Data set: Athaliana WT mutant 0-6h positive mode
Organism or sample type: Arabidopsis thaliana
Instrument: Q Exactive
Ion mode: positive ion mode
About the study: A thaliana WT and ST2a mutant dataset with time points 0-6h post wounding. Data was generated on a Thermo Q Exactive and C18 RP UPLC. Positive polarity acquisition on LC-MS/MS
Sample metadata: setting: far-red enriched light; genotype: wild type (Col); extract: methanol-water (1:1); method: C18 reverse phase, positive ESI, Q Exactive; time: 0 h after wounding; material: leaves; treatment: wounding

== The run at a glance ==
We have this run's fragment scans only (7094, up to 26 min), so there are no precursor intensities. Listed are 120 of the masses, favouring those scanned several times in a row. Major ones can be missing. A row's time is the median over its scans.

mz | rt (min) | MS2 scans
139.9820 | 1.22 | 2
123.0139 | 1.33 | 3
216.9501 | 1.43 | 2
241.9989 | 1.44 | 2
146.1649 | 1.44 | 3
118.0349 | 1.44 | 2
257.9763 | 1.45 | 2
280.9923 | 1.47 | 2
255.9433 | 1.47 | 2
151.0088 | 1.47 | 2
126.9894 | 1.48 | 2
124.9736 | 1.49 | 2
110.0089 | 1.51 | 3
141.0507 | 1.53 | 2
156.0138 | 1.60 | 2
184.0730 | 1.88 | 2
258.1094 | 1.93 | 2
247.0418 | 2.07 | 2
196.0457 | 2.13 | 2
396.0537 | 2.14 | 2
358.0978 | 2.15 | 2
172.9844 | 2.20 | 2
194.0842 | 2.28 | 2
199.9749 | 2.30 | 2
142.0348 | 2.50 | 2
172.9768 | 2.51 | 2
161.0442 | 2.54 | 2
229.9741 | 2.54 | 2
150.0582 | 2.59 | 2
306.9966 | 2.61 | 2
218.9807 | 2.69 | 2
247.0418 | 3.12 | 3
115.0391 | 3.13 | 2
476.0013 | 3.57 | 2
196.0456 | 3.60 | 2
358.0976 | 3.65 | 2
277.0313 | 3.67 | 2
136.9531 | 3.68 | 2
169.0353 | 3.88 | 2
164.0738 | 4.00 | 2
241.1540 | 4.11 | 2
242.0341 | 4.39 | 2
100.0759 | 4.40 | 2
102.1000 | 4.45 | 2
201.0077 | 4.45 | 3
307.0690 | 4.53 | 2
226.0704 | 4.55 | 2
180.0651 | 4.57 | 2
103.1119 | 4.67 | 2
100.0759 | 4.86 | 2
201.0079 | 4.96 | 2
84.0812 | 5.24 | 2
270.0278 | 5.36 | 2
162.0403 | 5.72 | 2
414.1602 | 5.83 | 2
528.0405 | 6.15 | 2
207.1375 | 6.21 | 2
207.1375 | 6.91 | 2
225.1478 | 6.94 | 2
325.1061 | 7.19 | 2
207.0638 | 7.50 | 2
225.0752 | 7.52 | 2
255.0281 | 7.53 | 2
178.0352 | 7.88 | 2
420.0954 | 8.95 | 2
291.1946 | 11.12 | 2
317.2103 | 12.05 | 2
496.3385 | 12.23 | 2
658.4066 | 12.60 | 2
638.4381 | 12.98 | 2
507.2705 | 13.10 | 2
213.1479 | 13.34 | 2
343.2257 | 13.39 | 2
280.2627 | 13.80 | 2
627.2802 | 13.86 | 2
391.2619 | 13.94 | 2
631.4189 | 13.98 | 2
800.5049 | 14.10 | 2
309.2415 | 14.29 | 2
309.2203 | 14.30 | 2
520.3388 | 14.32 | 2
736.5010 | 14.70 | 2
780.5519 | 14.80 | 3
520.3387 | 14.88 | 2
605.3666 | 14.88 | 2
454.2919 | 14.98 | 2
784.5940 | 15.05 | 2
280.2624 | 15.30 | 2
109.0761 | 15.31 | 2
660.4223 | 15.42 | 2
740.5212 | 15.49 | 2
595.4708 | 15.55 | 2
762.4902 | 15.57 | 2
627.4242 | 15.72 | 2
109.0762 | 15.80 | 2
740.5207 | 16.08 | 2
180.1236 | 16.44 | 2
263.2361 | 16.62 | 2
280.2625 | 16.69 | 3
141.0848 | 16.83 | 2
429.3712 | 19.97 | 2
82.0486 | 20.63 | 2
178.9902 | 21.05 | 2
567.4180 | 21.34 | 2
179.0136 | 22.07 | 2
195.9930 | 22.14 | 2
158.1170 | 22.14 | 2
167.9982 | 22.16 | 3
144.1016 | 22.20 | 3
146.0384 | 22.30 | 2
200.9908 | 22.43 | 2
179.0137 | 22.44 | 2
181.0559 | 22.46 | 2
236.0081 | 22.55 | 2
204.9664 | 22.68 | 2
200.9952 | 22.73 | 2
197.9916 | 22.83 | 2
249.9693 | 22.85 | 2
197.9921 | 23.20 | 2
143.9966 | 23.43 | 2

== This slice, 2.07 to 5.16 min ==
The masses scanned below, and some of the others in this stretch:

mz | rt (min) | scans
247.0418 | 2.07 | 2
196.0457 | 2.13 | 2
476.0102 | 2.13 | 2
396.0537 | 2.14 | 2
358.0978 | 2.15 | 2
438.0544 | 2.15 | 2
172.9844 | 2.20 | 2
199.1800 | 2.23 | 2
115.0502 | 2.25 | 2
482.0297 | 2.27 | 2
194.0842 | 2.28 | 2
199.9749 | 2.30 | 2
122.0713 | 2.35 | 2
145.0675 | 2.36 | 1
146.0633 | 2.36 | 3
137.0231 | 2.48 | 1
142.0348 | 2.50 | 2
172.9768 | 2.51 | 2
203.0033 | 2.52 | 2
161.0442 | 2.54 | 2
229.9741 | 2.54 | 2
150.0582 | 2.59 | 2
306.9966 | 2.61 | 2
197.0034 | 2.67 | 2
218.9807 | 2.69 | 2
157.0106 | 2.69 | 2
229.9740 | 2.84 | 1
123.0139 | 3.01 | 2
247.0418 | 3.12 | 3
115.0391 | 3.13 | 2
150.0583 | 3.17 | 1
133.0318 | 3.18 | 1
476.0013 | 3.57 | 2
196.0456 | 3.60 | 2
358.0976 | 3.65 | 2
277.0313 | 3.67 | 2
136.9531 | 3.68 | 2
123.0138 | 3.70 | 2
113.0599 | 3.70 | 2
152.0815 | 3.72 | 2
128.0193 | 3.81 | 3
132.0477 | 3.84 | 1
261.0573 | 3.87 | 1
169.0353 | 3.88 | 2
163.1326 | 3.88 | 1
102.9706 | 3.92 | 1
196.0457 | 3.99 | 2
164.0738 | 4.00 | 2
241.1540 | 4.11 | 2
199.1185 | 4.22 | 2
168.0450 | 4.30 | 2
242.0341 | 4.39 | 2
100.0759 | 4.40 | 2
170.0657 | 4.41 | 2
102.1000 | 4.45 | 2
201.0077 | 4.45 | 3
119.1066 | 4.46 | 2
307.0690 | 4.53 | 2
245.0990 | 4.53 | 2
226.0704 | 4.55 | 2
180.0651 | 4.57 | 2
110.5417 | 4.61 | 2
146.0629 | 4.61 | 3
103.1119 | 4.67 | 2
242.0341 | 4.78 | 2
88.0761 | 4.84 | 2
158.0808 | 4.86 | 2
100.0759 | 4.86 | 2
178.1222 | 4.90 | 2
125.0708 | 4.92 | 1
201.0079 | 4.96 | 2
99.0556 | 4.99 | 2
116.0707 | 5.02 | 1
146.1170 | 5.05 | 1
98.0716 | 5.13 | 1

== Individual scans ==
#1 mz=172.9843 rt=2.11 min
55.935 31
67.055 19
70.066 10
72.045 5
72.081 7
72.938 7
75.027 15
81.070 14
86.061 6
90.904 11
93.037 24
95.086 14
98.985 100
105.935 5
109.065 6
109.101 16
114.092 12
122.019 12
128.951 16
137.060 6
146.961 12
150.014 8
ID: Reads as inorganic or metal-containing ion. A better scan would help confirm this. Estimated probability 0.78.

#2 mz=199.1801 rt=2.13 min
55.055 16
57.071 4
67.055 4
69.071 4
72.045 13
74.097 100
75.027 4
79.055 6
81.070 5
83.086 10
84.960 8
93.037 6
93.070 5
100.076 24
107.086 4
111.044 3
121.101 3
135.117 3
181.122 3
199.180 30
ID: C11H23N2O+; most likely C11H22N2O as [M+H]+. No structure assigned. Estimated probability 0.95.
Assigned peaks:
199.180: precursor
100.076: C5H10NO+ loss of C6H13N
93.070: C7H9+
83.086: C6H11+
81.070: C6H9+
79.055: C6H7+
74.097: C4H12N+
72.045: C3H6NO+
69.071: C5H9+
55.055: C4H7+
Possible structures for C11H22N2O [M+H]+ (probability):
3-cyclohexyl-1,1-diethylurea, CCN(CC)C(=O)NC1CCCCC1 0.22
3-(cyclopentylmethyl)-1,1-diethylurea, CCN(CC)C(=O)NCC1CCCC1 0.04
other 0.74

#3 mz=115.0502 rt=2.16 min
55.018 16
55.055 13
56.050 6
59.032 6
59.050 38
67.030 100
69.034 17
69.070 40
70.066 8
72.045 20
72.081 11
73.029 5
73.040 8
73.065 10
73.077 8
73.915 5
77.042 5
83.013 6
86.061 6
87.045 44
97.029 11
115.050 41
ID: C4H7N2O2+; most likely C4H6N2O2 as [M+H]+. No structure assigned. Estimated probability 0.94.
Assigned peaks:
115.050: precursor
73.040: C2H5N2O+ loss of C2H2O
73.029: C3H5O2+ loss of CH2N2
72.045: C3H6NO+ loss of HNCO
67.030: C3H3N2+ loss of CH4O2
59.050: C3H7O+ loss of CN2O
56.050: C3H6N+ loss of CHNO2
55.018: C3H3O+ loss of CH4N2O

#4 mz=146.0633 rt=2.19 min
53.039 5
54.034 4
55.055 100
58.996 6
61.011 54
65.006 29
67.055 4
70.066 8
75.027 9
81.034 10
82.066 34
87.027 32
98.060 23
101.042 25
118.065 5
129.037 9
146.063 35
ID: Ion formula C6H12NOS+; adduct and structure open. Estimated probability 1.00. Class: Sulfoxides.
Assigned peaks:
146.063: precursor
129.037: C6H9OS+ loss of NH3
101.042: C5H9S+ loss of CH3NO
98.060: C5H8NO+ loss of CH4S
87.027: C4H7S+ loss of C2H5NO
82.066: C5H8N+ loss of CH4OS
81.034: C5H5O+
75.027: C3H7S+ loss of C3H5NO
70.066: C4H8N+ loss of C2H4OS
65.006: CH5OS+ loss of C5H7N
61.011: C2H5S+ loss of C4H7NO
58.996: C2H3S+ loss of C4H9NO
55.055: C4H7+ loss of C2H5NOS
53.039: C4H5+ loss of C2H7NOS

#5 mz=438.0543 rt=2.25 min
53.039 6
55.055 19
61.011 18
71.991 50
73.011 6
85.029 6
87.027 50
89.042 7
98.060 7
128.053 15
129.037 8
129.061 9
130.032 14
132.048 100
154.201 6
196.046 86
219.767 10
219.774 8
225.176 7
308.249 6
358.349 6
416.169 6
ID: [M+H]+ of C12H23NO10S3. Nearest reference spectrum Glucoraphanin, CS(=O)CCCCC(=NOS(=O)(=O)O)SC1OC(CO)C(O)C(O)C1O; the fit is partial, so an isomer is as likely. Belongs to Organic oxygen compounds > Organooxygen compounds.
Assigned peaks:
132.048: C5H10NOS+
130.032: C5H8NOS+
129.037: C6H9OS+
128.053: C6H10NS+
98.060: C5H8NO+
89.042: C4H9S+
87.027: C4H7S+
85.029: C4H5O2+
71.991: C2H2NS+
61.011: C2H5S+
55.055: C4H7+
53.039: C4H5+

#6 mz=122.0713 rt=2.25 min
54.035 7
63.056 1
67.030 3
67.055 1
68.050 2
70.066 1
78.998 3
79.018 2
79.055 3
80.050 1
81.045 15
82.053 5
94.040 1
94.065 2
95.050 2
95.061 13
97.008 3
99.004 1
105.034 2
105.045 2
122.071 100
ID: Ion formula C6H8N3+; adduct and structure open. Estimated probability 0.99.
Assigned peaks:
122.071: precursor
105.045: C6H5N2+ loss of NH3
95.061: C5H7N2+ loss of HCN
94.040: C4H4N3+ loss of C2H4
81.045: C4H5N2+ loss of C2H3N
80.050: C5H6N+ loss of CH2N2
68.050: C4H6N+ loss of C2H2N2
67.055: C5H7+ loss of CHN3
67.030: C3H3N2+ loss of C3H5N
54.035: C3H4N+ loss of C3H4N2

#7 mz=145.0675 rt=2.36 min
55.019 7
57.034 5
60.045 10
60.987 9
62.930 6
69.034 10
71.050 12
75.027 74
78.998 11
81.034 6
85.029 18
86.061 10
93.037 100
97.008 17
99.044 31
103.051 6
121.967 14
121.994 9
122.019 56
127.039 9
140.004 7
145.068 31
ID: Fragments with one fitting formula: 71.050 C4H7O+, 69.034 C4H5O+, 57.034 C3H5O+, 55.019 C3H3O+.

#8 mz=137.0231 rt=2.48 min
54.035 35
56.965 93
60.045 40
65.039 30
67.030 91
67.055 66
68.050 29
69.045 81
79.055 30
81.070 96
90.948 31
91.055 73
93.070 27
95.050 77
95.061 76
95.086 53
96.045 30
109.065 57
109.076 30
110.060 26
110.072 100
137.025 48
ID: Fragments with one fitting formula: 67.030 C3H3N2+, 65.039 C5H5+, 60.045 C2H6NO+.

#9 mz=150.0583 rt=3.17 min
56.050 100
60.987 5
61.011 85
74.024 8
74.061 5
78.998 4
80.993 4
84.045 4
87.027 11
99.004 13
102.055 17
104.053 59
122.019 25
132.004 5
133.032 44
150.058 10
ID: C5H11NO2S, seen as [M+H]+. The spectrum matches Methionine, CSCCC(N)C(=O)O (MSI level 2). Class: Carboxylic acids and derivatives.
Assigned peaks:
150.058: precursor
133.032: C5H9O2S+ loss of NH3
104.053: C4H10NS+ loss of CH2O2
102.055: C4H8NO2+ loss of CH4S
87.027: C4H7S+ loss of CH5NO2
84.045: C4H6NO+
74.061: C3H8NO+ loss of C2H4OS
74.024: C2H4NO2+ loss of C3H8S
61.011: C2H5S+ loss of C3H7NO2
56.050: C3H6N+ loss of C2H6O2S

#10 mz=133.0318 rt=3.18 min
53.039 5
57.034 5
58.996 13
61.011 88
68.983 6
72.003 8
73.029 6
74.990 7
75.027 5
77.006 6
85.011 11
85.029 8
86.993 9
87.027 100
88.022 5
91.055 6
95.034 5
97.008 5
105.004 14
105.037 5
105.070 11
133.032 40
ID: Elutes with scan 9, and the two masses fit one molecule, C5H11NO2S, as [M+H]+ there and [M+H-NH3]+ here. That would make the ion C5H9O2S+.
Assigned peaks:
133.032: precursor
105.037: C4H9OS+ loss of CO
87.027: C4H7S+ loss of CH2O2
85.029: C4H5O2+ loss of CH4S
85.011: C4H5S+ loss of CH4O2
77.006: C2H5OS+ loss of C3H4O
75.027: C3H7S+ loss of C2H2O2
74.990: C2H3OS+ loss of C3H6O
73.029: C3H5O2+ loss of C2H4S
61.011: C2H5S+ loss of C3H4O2
58.996: C2H3S+ loss of C3H6O2
57.034: C3H5O+ loss of C2H4OS
53.039: C4H5+ loss of CH4O2S
Possible structures for C5H8O2S [M+H]+ (probability):
3-methylsulfanyloxolan-2-one, CSC1CCOC1=O 0.42
other 0.58

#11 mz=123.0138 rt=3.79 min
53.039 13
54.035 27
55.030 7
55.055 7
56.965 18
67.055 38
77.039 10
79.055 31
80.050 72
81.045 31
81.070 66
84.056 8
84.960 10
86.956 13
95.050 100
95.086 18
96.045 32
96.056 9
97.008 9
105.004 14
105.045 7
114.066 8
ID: Precursor loses H2O to 105.004. Fragments with one fitting formula: 77.039 C6H5+.

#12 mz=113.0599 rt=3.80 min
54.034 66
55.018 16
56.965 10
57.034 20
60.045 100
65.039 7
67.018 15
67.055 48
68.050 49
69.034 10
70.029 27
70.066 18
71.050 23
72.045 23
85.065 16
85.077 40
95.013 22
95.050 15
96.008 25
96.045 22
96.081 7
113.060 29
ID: Precursor loses CO to 85.065, C2H2O to 71.050, CH2O2 to 67.055, C2H6O to 67.018. Fragments with one fitting formula: 95.050 C6H7O+, 85.065 C5H9O+, 72.045 C3H6NO+, 71.050 C4H7O+, 70.029 C3H4NO+, 69.034 C4H5O+, 68.050 C4H6N+, 67.055 C5H7+, 67.018 C4H3O+, 65.039 C5H5+, 57.034 C3H5O+, 55.018 C3H3O+, 54.034 C3H4N+.

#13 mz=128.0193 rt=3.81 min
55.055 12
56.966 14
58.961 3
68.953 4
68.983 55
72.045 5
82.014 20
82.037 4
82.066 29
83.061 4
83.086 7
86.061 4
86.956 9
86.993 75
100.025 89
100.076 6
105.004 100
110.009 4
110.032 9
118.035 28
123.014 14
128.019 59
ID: Reads as magnesium adduct ion (MgC3H6NO3+). Estimated probability 0.87.

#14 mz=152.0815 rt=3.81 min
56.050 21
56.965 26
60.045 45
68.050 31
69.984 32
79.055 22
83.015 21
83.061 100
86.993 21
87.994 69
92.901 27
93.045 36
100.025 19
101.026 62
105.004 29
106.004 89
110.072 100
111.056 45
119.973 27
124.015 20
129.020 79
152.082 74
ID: Ion formula probably C7H10N3O+.

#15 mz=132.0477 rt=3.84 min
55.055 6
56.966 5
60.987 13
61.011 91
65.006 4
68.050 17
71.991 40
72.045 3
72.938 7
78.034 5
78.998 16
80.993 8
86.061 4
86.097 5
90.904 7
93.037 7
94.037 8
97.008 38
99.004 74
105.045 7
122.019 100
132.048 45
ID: Ion formula probably C5H10NOS+. Possibly formed in the source.

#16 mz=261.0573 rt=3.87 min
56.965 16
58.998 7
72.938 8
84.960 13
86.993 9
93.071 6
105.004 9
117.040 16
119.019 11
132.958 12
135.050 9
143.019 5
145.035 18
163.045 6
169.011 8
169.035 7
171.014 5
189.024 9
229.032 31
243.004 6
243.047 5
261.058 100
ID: C8H14NaO8+; most likely C8H14O8 as [M+Na]+. No structure assigned.

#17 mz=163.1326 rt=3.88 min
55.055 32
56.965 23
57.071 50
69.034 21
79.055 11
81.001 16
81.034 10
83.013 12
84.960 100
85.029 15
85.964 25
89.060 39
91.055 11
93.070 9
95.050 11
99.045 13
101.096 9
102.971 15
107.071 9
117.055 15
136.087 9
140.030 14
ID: C8H19O3+; most likely C8H18O3 as [M+H]+. No structure assigned.

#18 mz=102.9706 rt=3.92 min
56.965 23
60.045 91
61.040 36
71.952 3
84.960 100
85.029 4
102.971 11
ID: Reads as calcium adduct ion (CaC2H2NNa+). Estimated probability 0.59.

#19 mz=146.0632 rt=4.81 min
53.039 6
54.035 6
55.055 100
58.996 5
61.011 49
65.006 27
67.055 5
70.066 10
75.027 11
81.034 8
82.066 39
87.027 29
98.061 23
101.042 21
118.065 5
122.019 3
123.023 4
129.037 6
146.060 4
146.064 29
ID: Ion formula C6H12NOS+; adduct and structure open. Estimated probability 1.00. Class: Sulfoxides.
Assigned peaks:
146.064: precursor
129.037: C6H9OS+ loss of NH3
101.042: C5H9S+ loss of CH3NO
98.061: C5H8NO+ loss of CH4S
87.027: C4H7S+ loss of C2H5NO
82.066: C5H8N+ loss of CH4OS
81.034: C5H5O+
75.027: C3H7S+ loss of C3H5NO
70.066: C4H8N+ loss of C2H4OS
67.055: C5H7+ loss of CH5NOS
65.006: CH5OS+ loss of C5H7N
61.011: C2H5S+ loss of C4H7NO
58.996: C2H3S+ loss of C4H9NO
55.055: C4H7+ loss of C2H5NOS
54.035: C3H4N+ loss of C3H8OS
53.039: C4H5+ loss of C2H7NOS

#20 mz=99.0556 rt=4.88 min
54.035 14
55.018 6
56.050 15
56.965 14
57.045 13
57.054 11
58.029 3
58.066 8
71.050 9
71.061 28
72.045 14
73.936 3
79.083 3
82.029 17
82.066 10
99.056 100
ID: C4H7N2O+; most likely C4H6N2O as [M+H]+. No structure assigned. Estimated probability 0.90.
Assigned peaks:
99.056: precursor
82.029: C4H4NO+ loss of NH3
72.045: C3H6NO+ loss of HCN
71.061: C3H7N2+ loss of CO
58.029: C2H4NO+ loss of C2H3N
57.045: C2H5N2+ loss of C2H2O
56.050: C3H6N+ loss of HNCO
55.018: C3H3O+ loss of CH4N2
54.035: C3H4N+ loss of CH3NO
Possible structures for C4H6N2O [M+H]+ (probability):
3-amino-1,3-dihydropyrrol-2-one, NC1C=CNC1=O 0.07
4,6-dihydro-1H-pyridazin-5-one, O=C1CC=NNC1 0.04
2,5-diazabicyclo[2.2.0]hexan-3-one, O=C1NC2CNC12 0.03
4-iminopyrrolidin-2-one, N=C1CNC(=O)C1 0.03
1,5-diazaspiro[2.3]hexan-4-one, O=C1NCC12CN2 0.03
other 0.80

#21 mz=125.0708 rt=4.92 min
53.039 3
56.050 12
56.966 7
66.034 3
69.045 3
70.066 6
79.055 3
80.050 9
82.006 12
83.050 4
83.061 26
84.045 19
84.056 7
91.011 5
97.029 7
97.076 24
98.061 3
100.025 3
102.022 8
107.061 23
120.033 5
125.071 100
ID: Ion formula C6H9N2O+; adduct and structure open. Estimated probability 0.94.
Assigned peaks:
125.071: precursor
107.061: C6H7N2+ loss of H2O
98.061: C5H8NO+ loss of HCN
97.076: C5H9N2+ loss of CO
84.045: C4H6NO+ loss of C2H3N
83.061: C4H7N2+ loss of C2H2O
83.050: C5H7O+ loss of CH2N2
80.050: C5H6N+ loss of CH3NO
70.066: C4H8N+ loss of C2HNO
69.045: C3H5N2+ loss of C3H4O
66.034: C4H4N+ loss of C2H5NO
56.050: C3H6N+ loss of C3H3NO
53.039: C4H5+ loss of C2H4N2O

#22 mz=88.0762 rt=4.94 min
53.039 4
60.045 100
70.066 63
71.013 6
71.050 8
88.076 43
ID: C4H10NO+; most likely C4H9NO as [M+H]+. No structure assigned. Estimated probability 0.91.
Assigned peaks:
88.076: precursor
71.050: C4H7O+ loss of NH3
70.066: C4H8N+ loss of H2O
60.045: C2H6NO+ loss of C2H4
Possible structures for C4H9NO [M+H]+ (probability):
N-ethylacetamide, CCNC(C)=O 0.41
3-methylazetidin-2-ol, CC1CNC1O 0.06
1-methylazetidin-2-ol, CN1CCC1O 0.06
2-methylazetidin-2-ol, CC1(O)CCN1 0.04
other 0.43

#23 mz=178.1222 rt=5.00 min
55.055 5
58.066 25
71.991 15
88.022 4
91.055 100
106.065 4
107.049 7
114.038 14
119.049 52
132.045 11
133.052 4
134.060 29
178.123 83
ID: Ion formula C11H16NO+; adduct and structure open. Estimated probability 1.00.
Assigned peaks:
178.123: precursor
134.060: C8H8NO+ loss of C3H8
119.049: C8H7O+ loss of C3H9N
107.049: C7H7O+ loss of C4H9N
91.055: C7H7+ loss of C4H9NO
58.066: C3H8N+
55.055: C4H7+
Possible structures for C11H16NO [M]+ (probability):
trimethyl-(2-oxo-1-phenylethyl)azanium, C[N+](C)(C)C(C=O)c1ccccc1 0.09
(4-formylphenyl)methyl-trimethylazanium, C[N+](C)(C)Cc1ccc(C=O)cc1 0.09
trimethyl(phenacyl)azanium, C[N+](C)(C)CC(=O)c1ccccc1 0.07
other 0.75

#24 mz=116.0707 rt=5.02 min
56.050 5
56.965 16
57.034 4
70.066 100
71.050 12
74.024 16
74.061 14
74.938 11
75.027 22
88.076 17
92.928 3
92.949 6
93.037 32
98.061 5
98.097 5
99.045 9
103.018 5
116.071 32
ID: C5H10NO2+; most likely C5H9NO2 as [M+H]+. No structure assigned. Estimated probability 0.94. Class: Carboxylic acids and derivatives.
Assigned peaks:
116.071: precursor
99.045: C5H7O2+ loss of NH3
98.061: C5H8NO+ loss of H2O
88.076: C4H10NO+ loss of CO
74.061: C3H8NO+ loss of C2H2O
74.024: C2H4NO2+ loss of C3H6
71.050: C4H7O+ loss of CH3NO
70.066: C4H8N+ loss of CH2O2
56.050: C3H6N+ loss of C2H4O2

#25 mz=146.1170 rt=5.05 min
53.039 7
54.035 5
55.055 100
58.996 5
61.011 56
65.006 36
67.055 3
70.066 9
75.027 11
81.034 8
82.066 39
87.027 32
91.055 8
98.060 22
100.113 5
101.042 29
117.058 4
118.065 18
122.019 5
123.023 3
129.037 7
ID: Ion formula C7H16NO2+; adduct and structure open.

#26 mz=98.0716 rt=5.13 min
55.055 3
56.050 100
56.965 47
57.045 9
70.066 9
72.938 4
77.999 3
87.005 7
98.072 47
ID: C4H8N3+; most likely C4H7N3 as [M+H]+. No structure assigned. Estimated probability 0.91.
Assigned peaks:
98.072: precursor
57.045: C2H5N2+ loss of C2H3N
56.050: C3H6N+ loss of CH2N2

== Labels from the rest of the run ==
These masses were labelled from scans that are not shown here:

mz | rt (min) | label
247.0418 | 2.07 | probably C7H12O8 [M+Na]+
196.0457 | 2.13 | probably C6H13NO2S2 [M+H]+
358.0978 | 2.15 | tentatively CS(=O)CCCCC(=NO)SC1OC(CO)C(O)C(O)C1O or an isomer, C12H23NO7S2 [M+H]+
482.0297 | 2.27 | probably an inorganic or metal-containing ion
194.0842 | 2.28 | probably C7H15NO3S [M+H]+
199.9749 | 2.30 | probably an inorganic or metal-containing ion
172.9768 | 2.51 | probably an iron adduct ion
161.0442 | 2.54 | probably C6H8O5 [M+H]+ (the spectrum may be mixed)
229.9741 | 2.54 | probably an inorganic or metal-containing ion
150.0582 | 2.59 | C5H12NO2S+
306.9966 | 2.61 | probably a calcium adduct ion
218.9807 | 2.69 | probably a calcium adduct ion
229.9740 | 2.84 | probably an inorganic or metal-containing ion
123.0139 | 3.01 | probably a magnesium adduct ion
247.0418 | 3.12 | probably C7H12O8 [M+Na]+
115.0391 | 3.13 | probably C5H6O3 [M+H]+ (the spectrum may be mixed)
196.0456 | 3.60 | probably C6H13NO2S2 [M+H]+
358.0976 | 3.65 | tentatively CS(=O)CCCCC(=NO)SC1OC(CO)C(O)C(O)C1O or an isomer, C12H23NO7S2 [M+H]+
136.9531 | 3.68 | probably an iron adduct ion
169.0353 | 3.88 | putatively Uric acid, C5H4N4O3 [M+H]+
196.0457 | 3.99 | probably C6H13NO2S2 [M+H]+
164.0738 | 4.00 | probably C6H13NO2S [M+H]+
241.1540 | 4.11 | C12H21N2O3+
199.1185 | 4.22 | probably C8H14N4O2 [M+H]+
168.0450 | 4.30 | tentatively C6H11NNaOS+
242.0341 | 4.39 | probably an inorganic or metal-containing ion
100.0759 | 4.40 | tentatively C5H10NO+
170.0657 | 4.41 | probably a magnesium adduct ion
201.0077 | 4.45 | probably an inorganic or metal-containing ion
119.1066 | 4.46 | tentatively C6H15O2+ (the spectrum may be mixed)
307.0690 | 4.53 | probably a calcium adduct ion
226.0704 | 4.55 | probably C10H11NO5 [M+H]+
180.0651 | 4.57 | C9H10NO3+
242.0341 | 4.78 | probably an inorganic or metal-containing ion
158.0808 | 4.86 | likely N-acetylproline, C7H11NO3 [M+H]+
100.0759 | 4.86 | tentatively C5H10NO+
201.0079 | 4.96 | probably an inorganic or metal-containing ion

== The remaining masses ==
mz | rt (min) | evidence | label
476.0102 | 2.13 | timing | probably [M+K]+ of the molecule that gives 438.0544 (tentatively Glucoraphanin or an isomer)
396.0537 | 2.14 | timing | probably [M+K]+ of the molecule that gives 358.0978 (tentatively CS(=O)CCCCC(=NO)SC1OC(CO)C(O)C(O)C1O or an isomer)
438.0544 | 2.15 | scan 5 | tentatively Glucoraphanin or an isomer, C12H23NO10S3 [M+H]+
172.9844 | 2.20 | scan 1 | probably an inorganic or metal-containing ion
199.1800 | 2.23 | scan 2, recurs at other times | probably C11H22N2O [M+H]+ (perhaps background, or a peak's tail)
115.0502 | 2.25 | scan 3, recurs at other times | probably C4H6N2O2 [M+H]+ (perhaps background, or a peak's tail)
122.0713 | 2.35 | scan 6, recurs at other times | C6H8N3+ (perhaps background, or a peak's tail)
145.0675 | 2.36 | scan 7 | not assigned
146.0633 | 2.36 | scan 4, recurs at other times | C6H12NOS+ (perhaps background, or a peak's tail)
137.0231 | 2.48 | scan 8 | not assigned
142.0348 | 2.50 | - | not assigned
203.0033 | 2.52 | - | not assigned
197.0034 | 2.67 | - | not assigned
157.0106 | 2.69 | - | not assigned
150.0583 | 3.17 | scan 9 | putatively Methionine, C5H11NO2S [M+H]+
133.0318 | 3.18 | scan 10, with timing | probably [M+H-NH3]+ of the molecule that gives 150.0583 (putatively Methionine)
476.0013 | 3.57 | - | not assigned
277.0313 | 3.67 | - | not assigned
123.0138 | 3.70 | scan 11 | not assigned
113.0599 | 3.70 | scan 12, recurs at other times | not assigned (perhaps background, or a peak's tail)
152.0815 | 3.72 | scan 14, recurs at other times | tentatively C7H10N3O+ (perhaps background, or a peak's tail)
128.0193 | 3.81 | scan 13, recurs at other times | probably a magnesium adduct ion (perhaps background, or a peak's tail)
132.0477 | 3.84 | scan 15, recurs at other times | tentatively C5H10NOS+ (perhaps background, or a peak's tail)
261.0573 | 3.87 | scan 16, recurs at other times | probably C8H14O8 [M+Na]+ (perhaps background, or a peak's tail)
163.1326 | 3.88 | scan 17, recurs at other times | probably C8H18O3 [M+H]+ (perhaps background, or a peak's tail)
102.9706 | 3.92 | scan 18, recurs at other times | probably a calcium adduct ion (perhaps background, or a peak's tail)
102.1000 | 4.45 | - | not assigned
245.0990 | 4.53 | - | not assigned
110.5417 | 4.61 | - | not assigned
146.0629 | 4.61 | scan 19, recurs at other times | C6H12NOS+ (perhaps background, or a peak's tail)
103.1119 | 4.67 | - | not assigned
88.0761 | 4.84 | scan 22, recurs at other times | probably C4H9NO [M+H]+ (perhaps background, or a peak's tail)
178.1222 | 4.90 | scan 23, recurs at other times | C11H16NO+ (perhaps background, or a peak's tail)
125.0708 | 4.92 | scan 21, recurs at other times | C6H9N2O+ (perhaps background, or a peak's tail)
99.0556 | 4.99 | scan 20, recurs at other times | probably C4H6N2O [M+H]+ (perhaps background, or a peak's tail)
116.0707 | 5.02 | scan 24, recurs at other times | probably C5H9NO2 [M+H]+ (perhaps background, or a peak's tail)
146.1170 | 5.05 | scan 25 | probably C7H16NO2+
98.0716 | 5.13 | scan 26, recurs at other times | probably C4H7N3 [M+H]+ (perhaps background, or a peak's tail)

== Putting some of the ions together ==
- At 2.15 min, 2 masses probably come from one molecule, tentatively CS(=O)CCCCC(=NO)SC1OC(CO)C(O)C(O)C1O or an isomer (C12H23NO7S2): 358.0978 [M+H]+ and 396.0537 [M+K]+.
- At 2.15 min, 2 masses probably come from one molecule, tentatively Glucoraphanin or an isomer (C12H23NO10S3): 438.0544 [M+H]+ and 476.0102 [M+K]+.
- At 3.17 min, 2 masses probably come from one molecule, putatively Methionine (C5H11NO2S): 150.0583 [M+H]+ and 133.0318 [M+H-NH3]+.